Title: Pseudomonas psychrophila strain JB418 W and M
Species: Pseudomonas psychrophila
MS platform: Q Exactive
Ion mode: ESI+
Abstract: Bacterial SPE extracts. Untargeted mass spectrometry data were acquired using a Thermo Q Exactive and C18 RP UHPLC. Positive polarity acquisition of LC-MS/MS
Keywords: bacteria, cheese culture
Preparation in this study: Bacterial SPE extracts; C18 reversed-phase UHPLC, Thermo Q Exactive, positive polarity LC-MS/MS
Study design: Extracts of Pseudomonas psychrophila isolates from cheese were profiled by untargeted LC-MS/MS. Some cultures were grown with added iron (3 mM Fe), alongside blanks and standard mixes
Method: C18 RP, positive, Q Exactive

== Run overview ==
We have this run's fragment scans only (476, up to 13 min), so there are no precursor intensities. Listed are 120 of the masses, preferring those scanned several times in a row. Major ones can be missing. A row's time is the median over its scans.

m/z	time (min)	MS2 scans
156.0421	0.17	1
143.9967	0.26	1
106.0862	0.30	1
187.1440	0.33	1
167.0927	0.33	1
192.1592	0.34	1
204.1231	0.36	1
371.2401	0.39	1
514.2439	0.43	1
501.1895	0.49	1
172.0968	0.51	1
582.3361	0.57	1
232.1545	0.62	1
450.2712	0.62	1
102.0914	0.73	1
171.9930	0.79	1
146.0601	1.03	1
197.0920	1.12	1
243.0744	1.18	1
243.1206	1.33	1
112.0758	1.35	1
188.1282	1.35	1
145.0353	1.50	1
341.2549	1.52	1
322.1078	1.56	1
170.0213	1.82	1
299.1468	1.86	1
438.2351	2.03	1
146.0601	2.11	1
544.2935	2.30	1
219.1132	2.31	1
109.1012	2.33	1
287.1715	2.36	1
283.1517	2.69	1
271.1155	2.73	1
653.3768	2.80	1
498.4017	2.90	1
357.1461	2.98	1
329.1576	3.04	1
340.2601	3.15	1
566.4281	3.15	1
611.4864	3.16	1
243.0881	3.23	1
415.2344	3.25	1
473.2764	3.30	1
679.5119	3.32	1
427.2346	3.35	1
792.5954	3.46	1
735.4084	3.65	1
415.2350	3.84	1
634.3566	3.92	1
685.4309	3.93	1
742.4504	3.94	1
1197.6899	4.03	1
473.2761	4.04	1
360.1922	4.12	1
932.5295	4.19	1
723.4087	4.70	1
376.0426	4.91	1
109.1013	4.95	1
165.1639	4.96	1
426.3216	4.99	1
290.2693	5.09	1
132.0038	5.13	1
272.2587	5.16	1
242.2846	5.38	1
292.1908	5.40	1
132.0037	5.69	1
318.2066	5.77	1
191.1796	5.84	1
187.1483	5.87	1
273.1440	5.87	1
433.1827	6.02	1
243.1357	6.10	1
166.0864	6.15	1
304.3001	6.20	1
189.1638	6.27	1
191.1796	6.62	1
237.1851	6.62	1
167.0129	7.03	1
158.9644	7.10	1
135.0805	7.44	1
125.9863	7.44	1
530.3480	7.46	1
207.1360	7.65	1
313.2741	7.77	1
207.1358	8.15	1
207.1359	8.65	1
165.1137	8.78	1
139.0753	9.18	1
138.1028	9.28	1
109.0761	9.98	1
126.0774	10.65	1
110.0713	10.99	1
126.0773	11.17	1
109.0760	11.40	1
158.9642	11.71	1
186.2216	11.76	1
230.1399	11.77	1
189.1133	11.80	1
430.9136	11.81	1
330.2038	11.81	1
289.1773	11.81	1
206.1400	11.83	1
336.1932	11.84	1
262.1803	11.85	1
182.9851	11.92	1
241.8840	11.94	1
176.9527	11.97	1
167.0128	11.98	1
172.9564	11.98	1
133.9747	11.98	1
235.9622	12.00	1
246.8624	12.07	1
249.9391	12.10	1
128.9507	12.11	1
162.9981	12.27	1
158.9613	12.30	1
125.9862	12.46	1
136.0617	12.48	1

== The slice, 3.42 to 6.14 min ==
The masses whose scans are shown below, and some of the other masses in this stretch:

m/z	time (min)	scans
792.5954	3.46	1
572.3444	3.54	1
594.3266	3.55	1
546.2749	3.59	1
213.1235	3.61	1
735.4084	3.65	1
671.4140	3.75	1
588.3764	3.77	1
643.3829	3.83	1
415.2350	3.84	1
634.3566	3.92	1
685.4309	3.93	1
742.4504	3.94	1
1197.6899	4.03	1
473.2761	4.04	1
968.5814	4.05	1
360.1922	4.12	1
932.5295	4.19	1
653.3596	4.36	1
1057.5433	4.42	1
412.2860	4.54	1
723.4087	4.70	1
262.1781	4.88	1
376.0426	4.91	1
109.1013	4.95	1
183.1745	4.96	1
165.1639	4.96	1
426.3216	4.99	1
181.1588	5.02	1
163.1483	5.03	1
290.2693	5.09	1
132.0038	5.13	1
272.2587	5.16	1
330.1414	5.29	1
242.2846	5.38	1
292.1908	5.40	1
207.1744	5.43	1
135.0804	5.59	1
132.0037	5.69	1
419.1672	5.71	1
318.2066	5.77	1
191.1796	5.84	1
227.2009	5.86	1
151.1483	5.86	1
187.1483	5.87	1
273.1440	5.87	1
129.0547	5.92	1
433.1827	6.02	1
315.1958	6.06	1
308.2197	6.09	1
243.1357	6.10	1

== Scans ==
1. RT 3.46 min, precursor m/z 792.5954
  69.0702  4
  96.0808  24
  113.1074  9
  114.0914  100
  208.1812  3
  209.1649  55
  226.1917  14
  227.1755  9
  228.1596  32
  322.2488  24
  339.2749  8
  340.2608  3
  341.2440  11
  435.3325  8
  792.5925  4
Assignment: By mass alone: 114.0914 C6H12NO+, 113.1074 C6H13N2+, 96.0808 C6H10N+.

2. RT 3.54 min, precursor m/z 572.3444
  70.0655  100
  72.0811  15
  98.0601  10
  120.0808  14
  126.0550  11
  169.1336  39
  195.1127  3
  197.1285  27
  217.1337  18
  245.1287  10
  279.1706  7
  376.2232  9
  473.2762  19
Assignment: Tentatively CC(C)CC(NC(=O)C(Cc1ccccc1)NC(=O)C1CCCN1C(=O)C1CCCN1C(=O)C(N)C(C)C)C(=O)O or a related isomer (C30H45N5O6, [M+H]+). Likely class: Polypeptides.
Peak formulas, by exact mass: m/z 70.0655 C4H8N+ | m/z 72.0811 C4H10N+ | m/z 98.0601 C5H8NO+ | m/z 120.0808 C8H10N+ | m/z 126.0550 C6H8NO2+ | m/z 169.1336 C9H17N2O+ | m/z 197.1285 C10H17N2O2+ | m/z 217.1337 C13H17N2O+ | m/z 245.1287 C14H17N2O2+ | m/z 279.1706 C15H23N2O3+ | m/z 376.2232 C20H30N3O4+ | m/z 473.2762 C25H37N4O5+

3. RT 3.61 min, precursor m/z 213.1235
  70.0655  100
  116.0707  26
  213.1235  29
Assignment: Tentatively Pro-Pro, O=C(O)C1CCCN1C(=O)C1CCCN1 or a related isomer (C10H16N2O3, [M+H]+). Likely class: Carboxylic acids and derivatives.
Candidates for C10H16N2O3 [M+H]+, with the chance of each: Pro-Pro, O=C(O)C1CCCN1C(=O)C1CCCN1, p=47% | something else, p=53%
Peak formulas, by exact mass: m/z 70.0655 C4H8N+ | m/z 116.0707 C5H10NO2+ | m/z 213.1235 C10H17N2O3+ (precursor)

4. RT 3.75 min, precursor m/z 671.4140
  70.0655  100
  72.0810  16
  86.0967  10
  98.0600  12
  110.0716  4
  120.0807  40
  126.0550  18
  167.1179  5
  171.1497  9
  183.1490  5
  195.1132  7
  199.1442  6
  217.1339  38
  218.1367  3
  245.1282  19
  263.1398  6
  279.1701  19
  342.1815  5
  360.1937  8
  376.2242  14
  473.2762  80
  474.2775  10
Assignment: Tentatively CC(C)CC(NC(=O)C(Cc1ccccc1)NC(=O)C1CCCN1C(=O)C1CCCN1C(=O)C(NC(=O)C(N)C(C)C)C(C)C)C(=O)O or a related isomer (C35H54N6O7, [M+H]+). Likely class: Polypeptides.
Peak formulas, by exact mass: m/z 70.0655 C4H8N+ | m/z 72.0810 C4H10N+ | m/z 86.0967 C5H12N+ | m/z 98.0600 C5H8NO+ | m/z 110.0716 C5H8N3+ | m/z 120.0807 C8H10N+ | m/z 126.0550 C6H8NO2+ | m/z 167.1179 C9H15N2O+ | m/z 171.1497 C9H19N2O+ | m/z 183.1490 C10H19N2O+ | m/z 195.1132 C10H15N2O2+ | m/z 199.1442 C10H19N2O2+ | m/z 217.1339 C13H17N2O+ | m/z 245.1282 C14H17N2O2+ | m/z 263.1398 C14H19N2O3+ | m/z 279.1701 C15H23N2O3+ | m/z 342.1815 C19H24N3O3+ | m/z 376.2242 C20H30N3O4+ | m/z 473.2762 C25H37N4O5+

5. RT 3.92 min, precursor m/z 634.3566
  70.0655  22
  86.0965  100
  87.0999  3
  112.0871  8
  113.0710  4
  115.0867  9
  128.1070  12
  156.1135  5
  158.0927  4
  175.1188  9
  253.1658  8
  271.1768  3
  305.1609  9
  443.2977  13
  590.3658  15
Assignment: C30H48N7O8+; most likely C30H47N7O8 as [M+H]+. No structure assigned. Likely class: Carboxylic acids and derivatives.
Peak formulas, by exact mass: m/z 70.0655 C4H8N+ | m/z 86.0965 C5H12N+ | m/z 112.0871 C5H10N3+ | m/z 113.0710 C5H9N2O+ | m/z 115.0867 C5H11N2O+ | m/z 128.1070 C7H14NO+ | m/z 156.1135 C7H14N3O+ | m/z 175.1188 C6H15N4O2+ | m/z 253.1658 C12H21N4O2+ | m/z 305.1609 C15H21N4O3+ | m/z 443.2977 C20H39N6O5+ | m/z 590.3658 C29H48N7O6+

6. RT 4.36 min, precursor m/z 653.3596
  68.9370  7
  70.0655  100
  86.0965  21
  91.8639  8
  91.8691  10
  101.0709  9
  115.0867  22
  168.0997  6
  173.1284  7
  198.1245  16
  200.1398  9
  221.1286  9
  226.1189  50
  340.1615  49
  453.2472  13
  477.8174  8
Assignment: C29H49N8O9+; most likely C29H48N8O9 as [M+H]+. No structure assigned.
Peak formulas, by exact mass: m/z 70.0655 C4H8N+ | m/z 86.0965 C5H12N+ | m/z 101.0709 C4H9N2O+ | m/z 115.0867 C5H11N2O+ | m/z 173.1284 C8H17N2O2+ | m/z 198.1245 C9H16N3O2+ | m/z 200.1398 C9H18N3O2+ | m/z 221.1286 C12H17N2O2+ | m/z 226.1189 C10H16N3O3+

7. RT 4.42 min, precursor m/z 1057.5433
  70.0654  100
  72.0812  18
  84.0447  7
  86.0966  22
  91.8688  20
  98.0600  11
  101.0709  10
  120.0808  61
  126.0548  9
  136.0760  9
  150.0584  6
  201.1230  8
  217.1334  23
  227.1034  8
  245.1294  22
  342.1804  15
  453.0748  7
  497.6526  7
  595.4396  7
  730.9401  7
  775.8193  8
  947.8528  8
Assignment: By mass alone: 136.0760 C8H10NO+, 126.0548 C6H8NO2+, 120.0808 C8H10N+, 101.0709 C4H9N2O+, 98.0600 C5H8NO+, 86.0966 C5H12N+, 84.0447 C4H6NO+, 72.0812 C4H10N+, 70.0654 C4H8N+.

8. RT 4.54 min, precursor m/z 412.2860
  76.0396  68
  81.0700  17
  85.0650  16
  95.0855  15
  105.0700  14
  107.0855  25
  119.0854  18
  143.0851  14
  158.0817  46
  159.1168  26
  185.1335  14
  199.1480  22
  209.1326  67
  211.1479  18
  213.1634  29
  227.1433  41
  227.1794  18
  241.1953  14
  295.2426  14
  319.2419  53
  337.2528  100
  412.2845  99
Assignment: C26H38NO3+; most likely C26H41NO5 as [M+H-2H2O]+. No structure assigned. Likely class: Steroids and steroid derivatives.
Peak formulas, by exact mass: m/z 76.0396 C2H6NO2+ | m/z 81.0700 C6H9+ | m/z 85.0650 C5H9O+ | m/z 95.0855 C7H11+ | m/z 105.0700 C8H9+ | m/z 107.0855 C8H11+ | m/z 119.0854 C9H11+ | m/z 143.0851 C11H11+ | m/z 158.0817 C7H12NO3+ | m/z 159.1168 C12H15+ | m/z 185.1335 C14H17+ | m/z 199.1480 C15H19+ | m/z 209.1326 C16H17+ | m/z 211.1479 C16H19+ | m/z 213.1634 C16H21+ | m/z 227.1433 C16H19O+ | m/z 227.1794 C17H23+ | m/z 241.1953 C18H25+ | m/z 295.2426 C22H31+ | m/z 319.2419 C24H31+ | m/z 337.2528 C24H33O+ | m/z 412.2845 C26H38NO3+ (precursor)

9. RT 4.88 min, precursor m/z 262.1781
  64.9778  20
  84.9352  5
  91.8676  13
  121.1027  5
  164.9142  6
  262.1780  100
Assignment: Ion formula C14H25NNaO2+; adduct and structure open. Another ion of the same compound would help confirm this.

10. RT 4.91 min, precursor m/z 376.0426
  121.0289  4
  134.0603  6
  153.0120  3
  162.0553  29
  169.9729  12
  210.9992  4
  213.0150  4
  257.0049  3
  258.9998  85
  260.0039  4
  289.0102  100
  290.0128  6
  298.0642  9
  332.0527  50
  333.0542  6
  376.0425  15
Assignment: Ranked ion formulas (unconfirmed): C16H14N3O4S2+, score 0.86. If right, neutral C16H13N3O4S2, [M+H]+. If C16H14N3O4S2+: fragments: 332.0527 C15H14N3O2S2+, 298.0642 C15H12N3O2S+, 289.0102 C13H9N2O2S2+, 258.9998 C12H7N2OS2+, 213.0150 C8H9N2OS2+, 169.9729 C6H4NOS2+, 162.0553 C9H8NO2+, 134.0603 C8H8NO+. Neutral losses: CO2 to 332.0527.

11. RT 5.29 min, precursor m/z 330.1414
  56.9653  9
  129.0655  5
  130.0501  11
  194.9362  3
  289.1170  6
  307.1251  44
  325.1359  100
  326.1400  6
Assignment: By mass alone: 130.0501 C5H8NO3+, 129.0655 C5H9N2O2+.

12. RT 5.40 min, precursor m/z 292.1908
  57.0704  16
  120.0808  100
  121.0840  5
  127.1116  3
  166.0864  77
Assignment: Neutral formula C17H25NO3 ([M+H]+); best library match Phe-C8:0, SMILES CCCCCCCC(=O)NC(Cc1ccccc1)C(=O)O. Regioisomers cannot be ruled out by MS2.
Peak formulas, by exact mass: m/z 57.0704 C4H9+ (piece *CCCC) | m/z 120.0808 C8H10N+ phenylalanine immonium | m/z 127.1116 C8H15O+ (piece *C(=O)CCCCCCC) | m/z 166.0864 C9H12NO2+ (piece *NC(Cc1ccccc1)C(=O)O)

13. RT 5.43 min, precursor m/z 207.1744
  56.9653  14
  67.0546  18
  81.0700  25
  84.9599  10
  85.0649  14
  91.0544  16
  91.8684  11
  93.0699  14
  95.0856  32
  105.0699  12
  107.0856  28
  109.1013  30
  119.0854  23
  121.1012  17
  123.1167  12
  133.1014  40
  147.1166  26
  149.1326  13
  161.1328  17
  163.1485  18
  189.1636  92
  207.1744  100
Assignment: Ion formula C14H23O+; adduct and structure open.
Peak formulas, by exact mass: m/z 67.0546 C5H7+ | m/z 81.0700 C6H9+ | m/z 85.0649 C5H9O+ | m/z 91.0544 C7H7+ | m/z 93.0699 C7H9+ | m/z 95.0856 C7H11+ | m/z 105.0699 C8H9+ | m/z 107.0856 C8H11+ | m/z 109.1013 C8H13+ | m/z 119.0854 C9H11+ | m/z 121.1012 C9H13+ | m/z 123.1167 C9H15+ | m/z 133.1014 C10H13+ | m/z 147.1166 C11H15+ | m/z 149.1326 C11H17+ | m/z 161.1328 C12H17+ | m/z 163.1485 C12H19+ | m/z 189.1636 C14H21+ | m/z 207.1744 C14H23O+ (precursor)

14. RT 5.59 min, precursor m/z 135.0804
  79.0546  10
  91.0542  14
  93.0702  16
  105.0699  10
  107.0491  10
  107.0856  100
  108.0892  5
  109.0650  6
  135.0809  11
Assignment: C9H11O+; most likely C9H10O as [M+H]+. No structure assigned. Likely class: Benzene and substituted derivatives.
Candidates for C9H10O [M+H]+, with the chance of each: 3,4-Dimethylbenzaldehyde, Cc1ccc(C=O)cc1C, p=15% | 2,4-Dimethylbenzaldehyde, Cc1ccc(C=O)c(C)c1, p=7% | 3,5-Dimethylbenzaldehyde, Cc1cc(C)cc(C=O)c1, p=4% | something else, p=74%
Peak formulas, by exact mass: m/z 79.0546 C6H7+ | m/z 91.0542 C7H7+ | m/z 93.0702 C7H9+ | m/z 105.0699 C8H9+ | m/z 107.0491 C7H7O+ | m/z 107.0856 C8H11+ | m/z 109.0650 C7H9O+ | m/z 135.0809 C9H11O+ (precursor)

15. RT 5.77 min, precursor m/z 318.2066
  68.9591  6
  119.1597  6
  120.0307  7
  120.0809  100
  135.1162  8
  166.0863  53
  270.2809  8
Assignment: Ion formula C19H28NO3+; adduct and structure open. Likely class: Carboxylic acids and derivatives.
Peak formulas, by exact mass: m/z 120.0809 C8H10N+ | m/z 135.1162 C10H15+ | m/z 166.0863 C9H12NO2+

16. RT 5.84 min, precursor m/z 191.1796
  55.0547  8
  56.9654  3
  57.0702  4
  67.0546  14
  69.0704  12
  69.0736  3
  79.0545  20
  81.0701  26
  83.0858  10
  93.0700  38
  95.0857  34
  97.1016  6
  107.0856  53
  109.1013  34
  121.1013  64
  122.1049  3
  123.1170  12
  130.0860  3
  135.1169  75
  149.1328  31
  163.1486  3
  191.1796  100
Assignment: Ion formula C14H23+; adduct and structure open.
Peak formulas, by exact mass: m/z 55.0547 C4H7+ | m/z 57.0702 C4H9+ | m/z 67.0546 C5H7+ | m/z 69.0704 C5H9+ | m/z 79.0545 C6H7+ | m/z 81.0701 C6H9+ | m/z 83.0858 C6H11+ | m/z 93.0700 C7H9+ | m/z 95.0857 C7H11+ | m/z 97.1016 C7H13+ | m/z 107.0856 C8H11+ | m/z 109.1013 C8H13+ | m/z 121.1013 C9H13+ | m/z 123.1170 C9H15+ | m/z 135.1169 C10H15+ | m/z 149.1328 C11H17+ | m/z 191.1796 C14H23+ (precursor)

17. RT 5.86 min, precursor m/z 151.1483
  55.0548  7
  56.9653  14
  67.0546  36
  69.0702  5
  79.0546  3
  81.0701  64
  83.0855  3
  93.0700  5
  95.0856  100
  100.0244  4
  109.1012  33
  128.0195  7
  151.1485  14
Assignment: Ion formula C11H19+; adduct and structure open.
Peak formulas, by exact mass: m/z 55.0548 C4H7+ | m/z 67.0546 C5H7+ | m/z 69.0702 C5H9+ | m/z 81.0701 C6H9+ | m/z 93.0700 C7H9+ | m/z 95.0856 C7H11+ | m/z 109.1012 C8H13+ | m/z 151.1485 C11H19+ (precursor)

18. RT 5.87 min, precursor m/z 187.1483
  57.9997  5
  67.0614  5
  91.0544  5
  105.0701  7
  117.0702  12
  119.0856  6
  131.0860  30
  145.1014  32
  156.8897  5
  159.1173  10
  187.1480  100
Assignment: Ion formula C14H19+; adduct and structure open.
Peak formulas, by exact mass: m/z 91.0544 C7H7+ | m/z 105.0701 C8H9+ | m/z 117.0702 C9H9+ | m/z 119.0856 C9H11+ | m/z 131.0860 C10H11+ | m/z 145.1014 C11H13+ | m/z 159.1173 C12H15+ | m/z 187.1480 C14H19+ (precursor)

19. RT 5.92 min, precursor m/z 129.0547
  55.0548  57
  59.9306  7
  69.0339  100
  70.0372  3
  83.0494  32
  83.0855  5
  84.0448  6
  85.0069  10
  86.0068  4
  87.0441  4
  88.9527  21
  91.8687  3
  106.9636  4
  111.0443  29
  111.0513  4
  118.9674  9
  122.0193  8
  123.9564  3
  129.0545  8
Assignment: Best ion formula, uncertain: C6H9O3+. The call may need more than this one scan.
Candidates for C6H8O3 [M+H]+, with the chance of each: 2-Acetylbutyrolactone, CC(=O)C1CCOC1=O, p=16% | 5-acetyloxolan-2-one, CC(=O)C1CCC(=O)O1, p=5% | 3,3a,4,6a-tetrahydro-2H-furo[2,3-b]furan-5-one, O=C1CC2CCOC2O1, p=4% | something else, p=75%
Peak formulas, by exact mass: m/z 55.0548 C4H7+ | m/z 69.0339 C4H5O+ | m/z 83.0494 C5H7O+ | m/z 87.0441 C4H7O2+ | m/z 111.0443 C6H7O2+ | m/z 129.0545 C6H9O3+ (precursor)

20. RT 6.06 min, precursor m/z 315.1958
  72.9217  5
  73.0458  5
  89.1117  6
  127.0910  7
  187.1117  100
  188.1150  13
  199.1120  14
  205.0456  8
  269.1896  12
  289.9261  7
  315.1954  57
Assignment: [M+H]+ of C20H26O3; best candidate, uncertain: CC(C)c1ccc2c(c1)C(=O)CC1C(C)(C(=O)O)CCCC21C. A better scan would help confirm this.
Candidates for C20H26O3 [M+H]+, with the chance of each: CC(C)c1ccc2c(c1)C(=O)CC1C(C)(C(=O)O)CCCC21C, p=54% | CCc1c(C)ccc2c1C(=O)CC1C(C)(C(=O)O)CCCC21C, p=3% | something else, p=43%
Peak formulas, by exact mass: m/z 187.1117 C13H15O+ | m/z 199.1120 C14H15O+ | m/z 269.1896 C19H25O+ | m/z 315.1954 C20H27O3+ (precursor)

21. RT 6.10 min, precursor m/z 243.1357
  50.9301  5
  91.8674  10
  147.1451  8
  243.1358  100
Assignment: Ion formula C14H20NaO2+; adduct and structure open. Another ion of the same compound would help confirm this.

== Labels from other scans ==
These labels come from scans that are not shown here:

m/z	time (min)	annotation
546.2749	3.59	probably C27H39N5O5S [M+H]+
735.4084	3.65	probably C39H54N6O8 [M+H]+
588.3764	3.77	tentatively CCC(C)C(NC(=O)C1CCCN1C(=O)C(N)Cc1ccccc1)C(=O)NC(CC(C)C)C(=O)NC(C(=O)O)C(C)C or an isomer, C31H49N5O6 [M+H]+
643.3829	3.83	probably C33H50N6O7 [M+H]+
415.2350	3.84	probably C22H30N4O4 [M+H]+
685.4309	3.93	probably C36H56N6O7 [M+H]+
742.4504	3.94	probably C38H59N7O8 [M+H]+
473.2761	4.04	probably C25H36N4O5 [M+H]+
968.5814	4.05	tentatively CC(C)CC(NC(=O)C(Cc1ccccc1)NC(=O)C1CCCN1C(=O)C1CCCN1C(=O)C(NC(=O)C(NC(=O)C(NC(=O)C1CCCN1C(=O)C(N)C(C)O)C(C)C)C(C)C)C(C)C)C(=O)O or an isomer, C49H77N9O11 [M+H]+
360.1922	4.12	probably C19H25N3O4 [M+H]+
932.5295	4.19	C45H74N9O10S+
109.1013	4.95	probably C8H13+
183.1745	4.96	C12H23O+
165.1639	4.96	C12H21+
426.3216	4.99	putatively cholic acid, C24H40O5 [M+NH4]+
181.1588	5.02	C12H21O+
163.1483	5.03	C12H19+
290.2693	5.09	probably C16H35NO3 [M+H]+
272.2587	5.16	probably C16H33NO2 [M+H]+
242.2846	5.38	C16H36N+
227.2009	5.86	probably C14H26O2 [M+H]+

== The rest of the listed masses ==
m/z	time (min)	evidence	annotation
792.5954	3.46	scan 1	unassigned
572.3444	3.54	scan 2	tentatively CC(C)CC(NC(=O)C(Cc1ccccc1)NC(=O)C1CCCN1C(=O)C1CCCN1C(=O)C(N)C(C)C)C(=O)O or an isomer, C30H45N5O6 [M+H]+
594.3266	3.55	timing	probably [M+Na]+ of the molecule that gives 572.3444 (C30H45N5O6)
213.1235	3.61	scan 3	tentatively Pro-Pro or an isomer, C10H16N2O3 [M+H]+
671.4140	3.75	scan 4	tentatively CC(C)CC(NC(=O)C(Cc1ccccc1)NC(=O)C1CCCN1C(=O)C1CCCN1C(=O)C(NC(=O)C(N)C(C)C)C(C)C)C(=O)O or an isomer, C35H54N6O7 [M+H]+
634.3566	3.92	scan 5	probably C30H47N7O8 [M+H]+
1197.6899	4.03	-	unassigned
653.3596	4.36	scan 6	probably C29H48N8O9 [M+H]+
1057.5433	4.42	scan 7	unassigned
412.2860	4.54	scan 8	probably C26H41NO5 [M+H-2H2O]+
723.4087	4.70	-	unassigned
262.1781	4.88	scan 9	probably C14H25NNaO2+
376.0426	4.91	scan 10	unassigned
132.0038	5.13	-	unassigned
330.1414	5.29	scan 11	unassigned
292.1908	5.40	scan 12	putatively Phe-C8:0, C17H25NO3 [M+H]+
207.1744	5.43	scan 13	C14H23O+
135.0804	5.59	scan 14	probably C9H10O [M+H]+
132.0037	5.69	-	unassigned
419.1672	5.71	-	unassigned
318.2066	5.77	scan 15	C19H28NO3+
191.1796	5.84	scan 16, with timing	probably [M+H-2H2O]+ of the molecule that gives 227.2009 (C14H26O2)
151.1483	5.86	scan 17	C11H19+
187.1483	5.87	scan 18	C14H19+
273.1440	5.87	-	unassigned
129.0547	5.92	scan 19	tentatively C6H9O3+
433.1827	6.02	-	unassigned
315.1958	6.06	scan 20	tentatively CC(C)c1ccc2c(c1)C(=O)CC1C(C)(C(=O)O)CCCC21C, C20H26O3 [M+H]+
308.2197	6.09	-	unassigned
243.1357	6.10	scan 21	probably C14H20NaO2+

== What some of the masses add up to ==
- At 3.54 min, 2 masses probably come from one molecule, tentatively CC(C)CC(NC(=O)C(Cc1ccccc1)NC(=O)C1CCCN1C(=O)C1CCCN1C(=O)C(N)C(C)C)C(=O)O or an isomer (C30H45N5O6): 572.3444 [M+H]+ and 594.3266 [M+Na]+.
- At 5.86 min, 2 masses probably come from one molecule, C14H26O2: 227.2009 [M+H]+ and 191.1796 [M+H-2H2O]+.